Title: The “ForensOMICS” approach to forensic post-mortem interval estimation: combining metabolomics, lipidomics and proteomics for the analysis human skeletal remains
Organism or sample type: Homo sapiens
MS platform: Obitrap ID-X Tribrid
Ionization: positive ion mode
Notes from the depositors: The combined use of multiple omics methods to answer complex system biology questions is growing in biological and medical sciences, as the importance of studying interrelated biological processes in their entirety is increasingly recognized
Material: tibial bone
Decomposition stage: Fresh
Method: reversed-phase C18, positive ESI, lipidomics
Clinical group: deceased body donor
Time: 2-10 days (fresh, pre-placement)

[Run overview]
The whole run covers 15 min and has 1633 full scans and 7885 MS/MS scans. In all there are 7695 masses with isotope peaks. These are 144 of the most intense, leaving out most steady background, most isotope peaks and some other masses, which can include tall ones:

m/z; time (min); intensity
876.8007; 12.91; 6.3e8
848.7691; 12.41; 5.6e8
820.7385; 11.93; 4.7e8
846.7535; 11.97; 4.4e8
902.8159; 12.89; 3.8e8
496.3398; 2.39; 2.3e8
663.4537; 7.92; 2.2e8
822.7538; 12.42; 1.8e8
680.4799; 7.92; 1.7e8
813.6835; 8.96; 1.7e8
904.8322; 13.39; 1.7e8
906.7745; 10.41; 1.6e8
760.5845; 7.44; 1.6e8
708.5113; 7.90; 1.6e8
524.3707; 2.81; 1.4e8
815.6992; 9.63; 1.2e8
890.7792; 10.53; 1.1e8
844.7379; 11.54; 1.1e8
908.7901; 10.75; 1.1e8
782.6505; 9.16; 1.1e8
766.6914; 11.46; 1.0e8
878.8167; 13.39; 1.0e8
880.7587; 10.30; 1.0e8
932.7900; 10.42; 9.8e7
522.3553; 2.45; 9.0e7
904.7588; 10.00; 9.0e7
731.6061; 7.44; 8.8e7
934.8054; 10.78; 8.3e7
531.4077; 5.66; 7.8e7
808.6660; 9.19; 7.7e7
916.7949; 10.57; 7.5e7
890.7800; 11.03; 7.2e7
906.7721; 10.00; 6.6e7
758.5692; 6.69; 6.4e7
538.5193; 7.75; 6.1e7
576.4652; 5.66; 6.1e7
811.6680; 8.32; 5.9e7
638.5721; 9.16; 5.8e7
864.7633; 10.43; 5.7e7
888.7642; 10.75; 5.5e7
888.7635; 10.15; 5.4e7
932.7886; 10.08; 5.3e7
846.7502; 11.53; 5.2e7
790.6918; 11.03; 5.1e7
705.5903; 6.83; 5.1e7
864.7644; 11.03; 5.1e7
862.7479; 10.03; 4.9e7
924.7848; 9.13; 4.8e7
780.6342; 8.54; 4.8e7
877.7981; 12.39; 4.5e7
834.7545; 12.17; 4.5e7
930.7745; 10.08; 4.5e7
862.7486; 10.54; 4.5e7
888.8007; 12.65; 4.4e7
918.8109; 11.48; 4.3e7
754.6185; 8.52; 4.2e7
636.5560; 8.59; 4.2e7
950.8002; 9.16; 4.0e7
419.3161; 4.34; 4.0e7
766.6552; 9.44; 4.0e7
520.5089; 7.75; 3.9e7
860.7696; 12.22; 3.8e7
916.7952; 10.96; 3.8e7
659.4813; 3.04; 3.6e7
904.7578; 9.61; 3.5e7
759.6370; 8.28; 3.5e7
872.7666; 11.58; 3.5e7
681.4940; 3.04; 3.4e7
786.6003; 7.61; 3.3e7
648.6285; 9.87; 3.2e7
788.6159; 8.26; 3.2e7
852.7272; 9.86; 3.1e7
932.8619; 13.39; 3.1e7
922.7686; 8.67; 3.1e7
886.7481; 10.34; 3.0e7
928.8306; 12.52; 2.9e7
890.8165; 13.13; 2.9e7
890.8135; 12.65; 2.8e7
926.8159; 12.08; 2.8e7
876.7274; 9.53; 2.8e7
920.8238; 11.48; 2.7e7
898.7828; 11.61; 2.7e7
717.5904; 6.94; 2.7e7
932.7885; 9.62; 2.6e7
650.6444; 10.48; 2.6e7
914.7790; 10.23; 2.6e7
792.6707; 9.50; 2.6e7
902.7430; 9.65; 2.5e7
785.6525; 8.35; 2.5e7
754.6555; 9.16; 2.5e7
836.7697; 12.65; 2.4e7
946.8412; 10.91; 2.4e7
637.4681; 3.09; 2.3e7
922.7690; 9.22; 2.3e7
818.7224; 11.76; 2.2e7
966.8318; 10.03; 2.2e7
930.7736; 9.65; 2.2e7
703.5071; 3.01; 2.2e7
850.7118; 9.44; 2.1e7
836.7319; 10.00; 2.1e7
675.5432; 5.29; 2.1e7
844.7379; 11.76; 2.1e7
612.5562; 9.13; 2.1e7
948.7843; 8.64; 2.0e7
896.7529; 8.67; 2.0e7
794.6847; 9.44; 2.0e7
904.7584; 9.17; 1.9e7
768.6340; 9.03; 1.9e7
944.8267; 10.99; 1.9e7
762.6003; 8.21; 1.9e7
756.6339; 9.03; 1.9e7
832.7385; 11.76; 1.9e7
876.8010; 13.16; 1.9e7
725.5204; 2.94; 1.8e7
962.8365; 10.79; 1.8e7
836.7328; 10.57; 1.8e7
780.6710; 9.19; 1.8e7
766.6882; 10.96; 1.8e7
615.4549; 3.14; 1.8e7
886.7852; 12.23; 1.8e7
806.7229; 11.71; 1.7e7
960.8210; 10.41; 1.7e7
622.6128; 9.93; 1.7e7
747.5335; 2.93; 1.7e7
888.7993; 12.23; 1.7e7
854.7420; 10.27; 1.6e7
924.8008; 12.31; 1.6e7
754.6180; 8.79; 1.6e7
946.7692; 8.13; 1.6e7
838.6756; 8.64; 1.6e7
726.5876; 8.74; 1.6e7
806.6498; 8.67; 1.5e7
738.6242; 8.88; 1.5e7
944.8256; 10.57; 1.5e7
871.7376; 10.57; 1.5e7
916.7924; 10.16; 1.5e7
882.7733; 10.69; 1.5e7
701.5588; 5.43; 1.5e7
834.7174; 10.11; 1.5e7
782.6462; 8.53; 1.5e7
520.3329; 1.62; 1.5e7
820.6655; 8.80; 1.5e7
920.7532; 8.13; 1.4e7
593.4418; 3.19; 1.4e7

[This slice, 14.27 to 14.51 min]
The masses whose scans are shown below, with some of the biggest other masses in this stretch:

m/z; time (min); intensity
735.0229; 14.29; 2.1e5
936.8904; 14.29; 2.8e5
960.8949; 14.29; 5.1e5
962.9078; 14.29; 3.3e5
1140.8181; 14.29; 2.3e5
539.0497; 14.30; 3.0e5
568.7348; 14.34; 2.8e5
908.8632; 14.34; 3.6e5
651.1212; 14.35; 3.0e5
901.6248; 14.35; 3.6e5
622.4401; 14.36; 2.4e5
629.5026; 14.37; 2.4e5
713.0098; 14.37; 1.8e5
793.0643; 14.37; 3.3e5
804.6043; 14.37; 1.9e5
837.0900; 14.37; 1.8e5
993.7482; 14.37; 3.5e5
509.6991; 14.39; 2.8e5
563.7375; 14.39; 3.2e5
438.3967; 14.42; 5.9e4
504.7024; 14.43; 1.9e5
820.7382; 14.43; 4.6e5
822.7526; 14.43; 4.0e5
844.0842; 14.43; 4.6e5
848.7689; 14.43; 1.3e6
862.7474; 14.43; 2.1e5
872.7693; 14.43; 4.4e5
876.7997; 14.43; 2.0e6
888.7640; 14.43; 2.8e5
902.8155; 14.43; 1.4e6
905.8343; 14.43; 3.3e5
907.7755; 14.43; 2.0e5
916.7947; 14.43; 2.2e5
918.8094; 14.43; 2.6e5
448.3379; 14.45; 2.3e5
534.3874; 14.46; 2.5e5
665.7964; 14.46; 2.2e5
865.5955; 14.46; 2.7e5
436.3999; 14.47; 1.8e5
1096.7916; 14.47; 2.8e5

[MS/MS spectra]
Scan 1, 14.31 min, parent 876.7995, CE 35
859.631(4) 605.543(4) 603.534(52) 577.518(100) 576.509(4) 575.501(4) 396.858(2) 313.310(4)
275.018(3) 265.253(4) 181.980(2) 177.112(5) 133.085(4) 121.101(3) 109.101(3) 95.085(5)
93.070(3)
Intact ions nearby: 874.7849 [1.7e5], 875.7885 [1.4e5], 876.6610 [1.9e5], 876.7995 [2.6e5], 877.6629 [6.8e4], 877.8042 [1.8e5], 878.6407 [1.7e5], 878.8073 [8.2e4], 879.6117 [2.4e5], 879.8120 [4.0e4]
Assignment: Level 3: TG 52:2 | C55H102O6 | [M+NH4]+.
Annotated peaks:
- m/z 603.534 C39H71O4+
- m/z 577.518 C37H69O4+
- m/z 575.501 C37H67O4+
- m/z 265.253 C18H33O+
- m/z 95.085 C7H11+

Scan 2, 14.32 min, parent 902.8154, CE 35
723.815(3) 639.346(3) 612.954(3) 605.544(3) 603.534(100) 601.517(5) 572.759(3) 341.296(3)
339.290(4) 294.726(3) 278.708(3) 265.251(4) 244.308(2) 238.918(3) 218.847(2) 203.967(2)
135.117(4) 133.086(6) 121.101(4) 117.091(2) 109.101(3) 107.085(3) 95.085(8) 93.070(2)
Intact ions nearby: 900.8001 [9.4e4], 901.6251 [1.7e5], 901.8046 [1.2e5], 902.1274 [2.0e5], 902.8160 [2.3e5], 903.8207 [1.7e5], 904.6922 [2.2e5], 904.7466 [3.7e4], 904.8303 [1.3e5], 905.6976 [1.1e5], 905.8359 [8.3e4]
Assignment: Level 3: TG 54:3 | C57H104O6 | [M+NH4]+.
Annotated peaks:
- m/z 603.534 C39H71O4+
- m/z 601.517 C39H69O4+
- m/z 135.117 C10H15+
- m/z 95.085 C7H11+

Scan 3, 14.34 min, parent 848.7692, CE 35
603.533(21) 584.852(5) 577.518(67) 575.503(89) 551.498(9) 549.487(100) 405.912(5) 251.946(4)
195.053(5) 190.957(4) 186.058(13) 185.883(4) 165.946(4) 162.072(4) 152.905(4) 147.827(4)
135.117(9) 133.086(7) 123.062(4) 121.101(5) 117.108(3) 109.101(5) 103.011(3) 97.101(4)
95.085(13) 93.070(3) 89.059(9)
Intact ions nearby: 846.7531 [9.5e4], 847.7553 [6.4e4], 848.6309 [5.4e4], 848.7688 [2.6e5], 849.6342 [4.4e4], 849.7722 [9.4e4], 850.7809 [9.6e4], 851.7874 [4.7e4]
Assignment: Lipid: TG 50:2 (C53H98O6, [M+NH4]+).
Annotated peaks:
- m/z 603.533 C39H71O4+
- m/z 577.518 C37H69O4+
- m/z 575.503 C37H67O4+
- m/z 549.487 C35H65O4+
- m/z 135.117 C10H15+
- m/z 121.101 C9H13+
- m/z 109.101 C8H13+
- m/z 95.085 C7H11+

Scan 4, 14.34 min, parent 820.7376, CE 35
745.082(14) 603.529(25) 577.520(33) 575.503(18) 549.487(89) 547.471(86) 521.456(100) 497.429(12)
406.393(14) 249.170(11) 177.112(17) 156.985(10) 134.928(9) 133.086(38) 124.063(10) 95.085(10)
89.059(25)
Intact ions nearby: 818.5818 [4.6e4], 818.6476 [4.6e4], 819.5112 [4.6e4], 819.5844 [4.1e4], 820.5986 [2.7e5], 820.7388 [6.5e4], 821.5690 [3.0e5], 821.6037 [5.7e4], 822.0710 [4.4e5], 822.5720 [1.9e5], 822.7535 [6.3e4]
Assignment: C51H98NO6+; most likely C51H94O6 as [M+NH4]+. No structure assigned. Estimated probability 0.97. Class: Glycerolipids.
Annotated peaks:
- m/z 577.520 C37H69O4+
- m/z 575.503 C37H67O4+
- m/z 549.487 C35H65O4+
- m/z 547.471 C35H63O4+
- m/z 521.456 C33H61O4+
- m/z 249.170 C12H25O5+
- m/z 95.085 C7H11+

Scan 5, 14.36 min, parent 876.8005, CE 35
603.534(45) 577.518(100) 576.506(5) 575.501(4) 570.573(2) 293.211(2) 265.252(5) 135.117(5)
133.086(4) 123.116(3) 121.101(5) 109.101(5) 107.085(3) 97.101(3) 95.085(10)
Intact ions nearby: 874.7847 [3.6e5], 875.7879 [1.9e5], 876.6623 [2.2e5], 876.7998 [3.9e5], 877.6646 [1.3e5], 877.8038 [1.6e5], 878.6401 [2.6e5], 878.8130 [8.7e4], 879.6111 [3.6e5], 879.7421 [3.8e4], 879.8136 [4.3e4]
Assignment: [M+NH4]+ of TG 52:2, C55H102O6 (rule-based lipid annotation).
Annotated peaks:
- m/z 603.534 C39H71O4+
- m/z 577.518 C37H69O4+
- m/z 265.252 C18H33O+
- m/z 135.117 C10H15+
- m/z 121.101 C9H13+
- m/z 109.101 C8H13+
- m/z 95.085 C7H11+

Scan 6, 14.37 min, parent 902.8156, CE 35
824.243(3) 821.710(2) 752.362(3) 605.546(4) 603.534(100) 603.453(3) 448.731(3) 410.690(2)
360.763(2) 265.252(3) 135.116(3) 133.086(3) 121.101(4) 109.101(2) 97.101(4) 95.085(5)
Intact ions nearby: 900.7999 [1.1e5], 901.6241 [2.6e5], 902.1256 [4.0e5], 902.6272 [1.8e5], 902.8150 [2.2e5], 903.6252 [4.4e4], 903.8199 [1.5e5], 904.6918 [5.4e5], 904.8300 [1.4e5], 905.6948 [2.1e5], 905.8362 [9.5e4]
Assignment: [M+NH4]+ of TG 54:3, C57H104O6 (rule-based lipid annotation).
Annotated peaks:
- m/z 603.534 C39H71O4+
- m/z 97.101 C7H13+
- m/z 95.085 C7H11+

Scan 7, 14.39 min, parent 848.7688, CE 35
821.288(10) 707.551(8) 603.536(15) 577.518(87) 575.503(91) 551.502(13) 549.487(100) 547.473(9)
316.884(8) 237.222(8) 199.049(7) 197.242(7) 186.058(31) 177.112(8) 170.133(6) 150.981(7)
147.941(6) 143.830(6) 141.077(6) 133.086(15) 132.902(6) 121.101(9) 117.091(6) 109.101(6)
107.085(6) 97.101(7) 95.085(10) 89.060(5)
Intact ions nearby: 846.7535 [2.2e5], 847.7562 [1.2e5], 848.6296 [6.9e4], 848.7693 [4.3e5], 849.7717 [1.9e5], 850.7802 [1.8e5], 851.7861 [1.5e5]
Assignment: Level 3: TG 50:2 | C53H98O6 | [M+NH4]+.
Annotated peaks:
- m/z 577.518 C37H69O4+
- m/z 575.503 C37H67O4+
- m/z 551.502 C35H67O4+
- m/z 549.487 C35H65O4+
- m/z 547.473 C35H63O4+
- m/z 237.222 C16H29O+
- m/z 121.101 C9H13+
- m/z 117.091 C6H13O2+
- m/z 109.101 C8H13+
- m/z 107.085 C8H11+
- m/z 97.101 C7H13+
- m/z 95.085 C7H11+

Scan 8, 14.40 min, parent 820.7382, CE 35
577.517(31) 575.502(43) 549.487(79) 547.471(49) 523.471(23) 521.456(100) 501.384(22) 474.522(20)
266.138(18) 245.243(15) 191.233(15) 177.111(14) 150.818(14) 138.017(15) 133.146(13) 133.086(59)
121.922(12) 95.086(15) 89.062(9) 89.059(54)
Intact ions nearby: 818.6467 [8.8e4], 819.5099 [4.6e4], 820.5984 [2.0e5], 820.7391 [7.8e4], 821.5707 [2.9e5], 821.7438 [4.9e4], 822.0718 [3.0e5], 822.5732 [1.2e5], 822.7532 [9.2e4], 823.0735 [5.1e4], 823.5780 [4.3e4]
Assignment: C51H98NO6+; most likely C51H94O6 as [M+NH4]+. No structure assigned. Estimated probability 0.96. Class: Glycerolipids.
Annotated peaks:
- m/z 577.517 C37H69O4+
- m/z 575.502 C37H67O4+
- m/z 549.487 C35H65O4+
- m/z 547.471 C35H63O4+
- m/z 523.471 C33H63O4+
- m/z 521.456 C33H61O4+
- m/z 266.138 C14H20NO4+
- m/z 95.086 C7H11+

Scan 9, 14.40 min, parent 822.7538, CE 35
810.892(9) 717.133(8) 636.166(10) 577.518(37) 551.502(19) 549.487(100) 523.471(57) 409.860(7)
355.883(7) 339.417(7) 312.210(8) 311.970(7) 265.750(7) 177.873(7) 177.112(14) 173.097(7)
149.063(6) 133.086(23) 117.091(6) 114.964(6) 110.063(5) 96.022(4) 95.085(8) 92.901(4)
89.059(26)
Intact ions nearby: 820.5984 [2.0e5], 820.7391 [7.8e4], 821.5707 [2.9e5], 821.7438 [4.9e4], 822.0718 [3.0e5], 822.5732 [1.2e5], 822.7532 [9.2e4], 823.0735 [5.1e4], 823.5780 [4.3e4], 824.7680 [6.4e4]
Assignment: C51H100NO6+; most likely C51H96O6 as [M+NH4]+. No structure assigned. Estimated probability 0.97. Class: Glycerolipids.
Annotated peaks:
- m/z 577.518 C37H69O4+
- m/z 551.502 C35H67O4+
- m/z 549.487 C35H65O4+
- m/z 523.471 C33H63O4+
- m/z 117.091 C6H13O2+
- m/z 95.085 C7H11+

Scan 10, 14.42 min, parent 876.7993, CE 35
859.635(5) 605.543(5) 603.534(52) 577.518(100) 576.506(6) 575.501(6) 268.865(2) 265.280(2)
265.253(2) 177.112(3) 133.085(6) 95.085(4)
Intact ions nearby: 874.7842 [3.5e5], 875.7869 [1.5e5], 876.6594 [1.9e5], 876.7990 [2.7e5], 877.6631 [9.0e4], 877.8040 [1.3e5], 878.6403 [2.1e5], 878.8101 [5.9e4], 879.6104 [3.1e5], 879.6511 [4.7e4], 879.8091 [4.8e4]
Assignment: [M+NH4]+ of TG 52:2, C55H102O6 (rule-based lipid annotation).
Annotated peaks:
- m/z 603.534 C39H71O4+
- m/z 577.518 C37H69O4+
- m/z 575.501 C37H67O4+
- m/z 95.085 C7H11+

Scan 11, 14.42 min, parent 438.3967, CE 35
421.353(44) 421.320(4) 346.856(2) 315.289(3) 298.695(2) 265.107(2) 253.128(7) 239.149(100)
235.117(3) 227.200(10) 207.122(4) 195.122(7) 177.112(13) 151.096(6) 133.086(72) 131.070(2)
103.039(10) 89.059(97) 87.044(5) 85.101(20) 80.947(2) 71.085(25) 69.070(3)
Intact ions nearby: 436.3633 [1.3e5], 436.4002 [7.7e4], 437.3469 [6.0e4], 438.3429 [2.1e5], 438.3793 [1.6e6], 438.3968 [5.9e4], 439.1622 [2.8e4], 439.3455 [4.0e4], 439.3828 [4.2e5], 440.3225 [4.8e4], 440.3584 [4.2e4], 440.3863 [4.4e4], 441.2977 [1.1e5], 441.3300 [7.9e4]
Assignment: Fragments with one fitting formula: 151.096 C6H15O4+, 133.086 C6H13O3+, 103.039 C4H7O3+, 89.059 C4H9O2+, 85.101 C6H13+, 71.085 C5H11+. Possible markers: 133.086 (polyethylene glycol unit), 89.059 (polyethylene glycol unit). No formula scored well. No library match. The spectrum may be mixed.

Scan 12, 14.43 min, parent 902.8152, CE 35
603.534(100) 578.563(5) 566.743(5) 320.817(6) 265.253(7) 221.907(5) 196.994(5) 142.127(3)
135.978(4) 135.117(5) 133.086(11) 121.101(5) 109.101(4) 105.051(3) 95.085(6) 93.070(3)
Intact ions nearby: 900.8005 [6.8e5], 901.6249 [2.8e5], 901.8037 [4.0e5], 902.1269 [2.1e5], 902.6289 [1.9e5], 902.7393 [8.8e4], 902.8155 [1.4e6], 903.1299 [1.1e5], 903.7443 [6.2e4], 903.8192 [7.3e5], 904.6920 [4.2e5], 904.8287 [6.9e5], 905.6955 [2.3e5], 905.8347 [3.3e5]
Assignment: Level 3: TG 54:3 | C57H104O6 | [M+NH4]+.
Annotated peaks:
- m/z 603.534 C39H71O4+
- m/z 135.117 C10H15+
- m/z 121.101 C9H13+
- m/z 109.101 C8H13+
- m/z 95.085 C7H11+

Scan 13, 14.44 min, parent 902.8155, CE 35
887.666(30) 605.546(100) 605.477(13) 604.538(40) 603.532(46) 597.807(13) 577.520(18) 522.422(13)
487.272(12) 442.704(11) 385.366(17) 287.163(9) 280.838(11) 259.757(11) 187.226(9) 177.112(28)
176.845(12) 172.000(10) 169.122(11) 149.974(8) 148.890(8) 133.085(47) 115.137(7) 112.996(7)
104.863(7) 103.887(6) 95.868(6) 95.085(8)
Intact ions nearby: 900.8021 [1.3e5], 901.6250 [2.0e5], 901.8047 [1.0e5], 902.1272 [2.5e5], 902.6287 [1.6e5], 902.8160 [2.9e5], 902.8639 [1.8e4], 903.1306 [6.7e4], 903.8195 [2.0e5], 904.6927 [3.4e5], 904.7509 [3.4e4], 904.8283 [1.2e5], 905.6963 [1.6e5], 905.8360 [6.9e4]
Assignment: triacylglycerol; TG 54:3; C57H104O6; [M+NH4]+.
Annotated peaks:
- m/z 605.477 C37H65O6+
- m/z 603.532 C39H71O4+
- m/z 577.520 C37H69O4+
- m/z 385.366 C24H49O3+
- m/z 287.163 C18H23O3+
- m/z 169.122 C10H17O2+
- m/z 95.085 C7H11+

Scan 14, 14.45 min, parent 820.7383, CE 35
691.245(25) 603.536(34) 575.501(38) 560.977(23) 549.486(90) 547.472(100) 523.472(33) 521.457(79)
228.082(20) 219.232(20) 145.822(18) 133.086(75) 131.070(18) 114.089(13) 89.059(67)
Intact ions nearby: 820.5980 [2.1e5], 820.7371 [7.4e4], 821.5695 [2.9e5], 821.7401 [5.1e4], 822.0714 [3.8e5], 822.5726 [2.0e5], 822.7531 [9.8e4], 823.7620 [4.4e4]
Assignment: C51H98NO6+; most likely C51H94O6 as [M+NH4]+. No structure assigned. Estimated probability 0.95.
Annotated peaks:
- m/z 575.501 C37H67O4+
- m/z 549.486 C35H65O4+
- m/z 547.472 C35H63O4+
- m/z 523.472 C33H63O4+
- m/z 521.457 C33H61O4+
- m/z 131.070 C6H11O3+

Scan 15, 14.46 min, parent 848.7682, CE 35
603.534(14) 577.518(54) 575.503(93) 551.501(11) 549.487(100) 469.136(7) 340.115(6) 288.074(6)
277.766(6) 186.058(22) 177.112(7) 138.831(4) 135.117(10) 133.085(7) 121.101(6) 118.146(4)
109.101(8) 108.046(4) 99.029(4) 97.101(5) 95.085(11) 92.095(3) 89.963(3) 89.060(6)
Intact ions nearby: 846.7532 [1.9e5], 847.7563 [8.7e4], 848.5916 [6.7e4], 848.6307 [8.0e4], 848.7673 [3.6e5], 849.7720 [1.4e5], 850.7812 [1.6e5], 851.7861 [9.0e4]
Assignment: Level 3: TG 50:2 | C53H98O6 | [M+NH4]+.
Annotated peaks:
- m/z 603.534 C39H71O4+
- m/z 577.518 C37H69O4+
- m/z 575.503 C37H67O4+
- m/z 551.501 C35H67O4+
- m/z 549.487 C35H65O4+
- m/z 135.117 C10H15+
- m/z 121.101 C9H13+
- m/z 109.101 C8H13+
- m/z 97.101 C7H13+
- m/z 95.085 C7H11+

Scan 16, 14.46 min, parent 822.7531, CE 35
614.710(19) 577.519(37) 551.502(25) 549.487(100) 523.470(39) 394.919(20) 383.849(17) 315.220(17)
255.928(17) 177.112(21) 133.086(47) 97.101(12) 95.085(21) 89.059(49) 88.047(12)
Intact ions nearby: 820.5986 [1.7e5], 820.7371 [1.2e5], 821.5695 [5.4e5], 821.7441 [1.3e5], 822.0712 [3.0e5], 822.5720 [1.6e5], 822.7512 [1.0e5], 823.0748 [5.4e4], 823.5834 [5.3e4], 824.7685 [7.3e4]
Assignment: C51H100NO6+; most likely C51H96O6 as [M+NH4]+. No structure assigned. Estimated probability 0.97. Class: Glycerolipids.
Annotated peaks:
- m/z 577.519 C37H69O4+
- m/z 551.502 C35H67O4+
- m/z 549.487 C35H65O4+
- m/z 523.470 C33H63O4+
- m/z 315.220 C20H29NO2+•
- m/z 97.101 C7H13+
- m/z 95.085 C7H11+

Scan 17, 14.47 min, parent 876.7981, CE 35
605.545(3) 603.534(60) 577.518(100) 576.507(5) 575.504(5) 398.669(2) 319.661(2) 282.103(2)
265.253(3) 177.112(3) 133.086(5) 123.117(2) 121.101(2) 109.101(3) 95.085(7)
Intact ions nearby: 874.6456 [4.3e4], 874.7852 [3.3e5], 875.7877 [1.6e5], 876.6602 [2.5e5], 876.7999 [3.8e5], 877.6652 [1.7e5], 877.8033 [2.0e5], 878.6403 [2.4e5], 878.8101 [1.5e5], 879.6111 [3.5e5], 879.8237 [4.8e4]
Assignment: triacylglycerol; TG 52:2; C55H102O6; [M+NH4]+.
Annotated peaks:
- m/z 603.534 C39H71O4+
- m/z 577.518 C37H69O4+
- m/z 575.504 C37H67O4+
- m/z 95.085 C7H11+

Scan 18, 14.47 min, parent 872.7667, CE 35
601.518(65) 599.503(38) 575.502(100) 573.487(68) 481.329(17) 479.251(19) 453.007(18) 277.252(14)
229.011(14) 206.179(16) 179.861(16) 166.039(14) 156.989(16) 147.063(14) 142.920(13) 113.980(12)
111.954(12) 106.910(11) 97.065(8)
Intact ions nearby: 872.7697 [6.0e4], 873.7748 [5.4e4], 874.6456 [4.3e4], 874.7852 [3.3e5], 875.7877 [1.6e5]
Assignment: Best ion formula, uncertain: C55H102NO6+.
Annotated peaks:
- m/z 601.518 C39H69O4+
- m/z 599.503 C39H67O4+
- m/z 575.502 C37H67O4+
- m/z 573.487 C37H65O4+
- m/z 277.252 C19H33O+
- m/z 97.065 C6H9O+

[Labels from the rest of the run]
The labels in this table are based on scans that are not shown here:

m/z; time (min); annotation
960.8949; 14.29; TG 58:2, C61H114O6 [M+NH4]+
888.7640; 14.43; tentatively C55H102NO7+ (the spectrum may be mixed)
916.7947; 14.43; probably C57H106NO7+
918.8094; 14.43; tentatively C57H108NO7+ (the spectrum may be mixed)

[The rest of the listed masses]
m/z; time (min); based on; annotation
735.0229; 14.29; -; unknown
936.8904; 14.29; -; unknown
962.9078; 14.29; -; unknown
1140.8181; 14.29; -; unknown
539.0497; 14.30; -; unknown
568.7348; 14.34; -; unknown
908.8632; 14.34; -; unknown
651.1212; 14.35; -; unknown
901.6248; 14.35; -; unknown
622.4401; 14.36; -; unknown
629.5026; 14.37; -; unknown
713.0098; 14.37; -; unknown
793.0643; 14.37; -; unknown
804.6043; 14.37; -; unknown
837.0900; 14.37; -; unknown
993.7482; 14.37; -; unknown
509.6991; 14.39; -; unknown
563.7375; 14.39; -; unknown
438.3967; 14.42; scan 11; unknown
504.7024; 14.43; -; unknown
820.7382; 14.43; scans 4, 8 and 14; probably C51H94O6 [M+NH4]+
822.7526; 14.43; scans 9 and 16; probably C51H96O6 [M+NH4]+
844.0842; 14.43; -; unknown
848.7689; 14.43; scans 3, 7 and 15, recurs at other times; TG 50:2, C53H98O6 [M+NH4]+ (perhaps background, or a peak's tail)
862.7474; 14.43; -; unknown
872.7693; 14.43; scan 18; tentatively C55H102NO6+
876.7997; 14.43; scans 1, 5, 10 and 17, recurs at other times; TG 52:2, C55H102O6 [M+NH4]+ (perhaps background, or a peak's tail)
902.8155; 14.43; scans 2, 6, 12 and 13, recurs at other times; TG 54:3, C57H104O6 [M+NH4]+ (perhaps background, or a peak's tail)
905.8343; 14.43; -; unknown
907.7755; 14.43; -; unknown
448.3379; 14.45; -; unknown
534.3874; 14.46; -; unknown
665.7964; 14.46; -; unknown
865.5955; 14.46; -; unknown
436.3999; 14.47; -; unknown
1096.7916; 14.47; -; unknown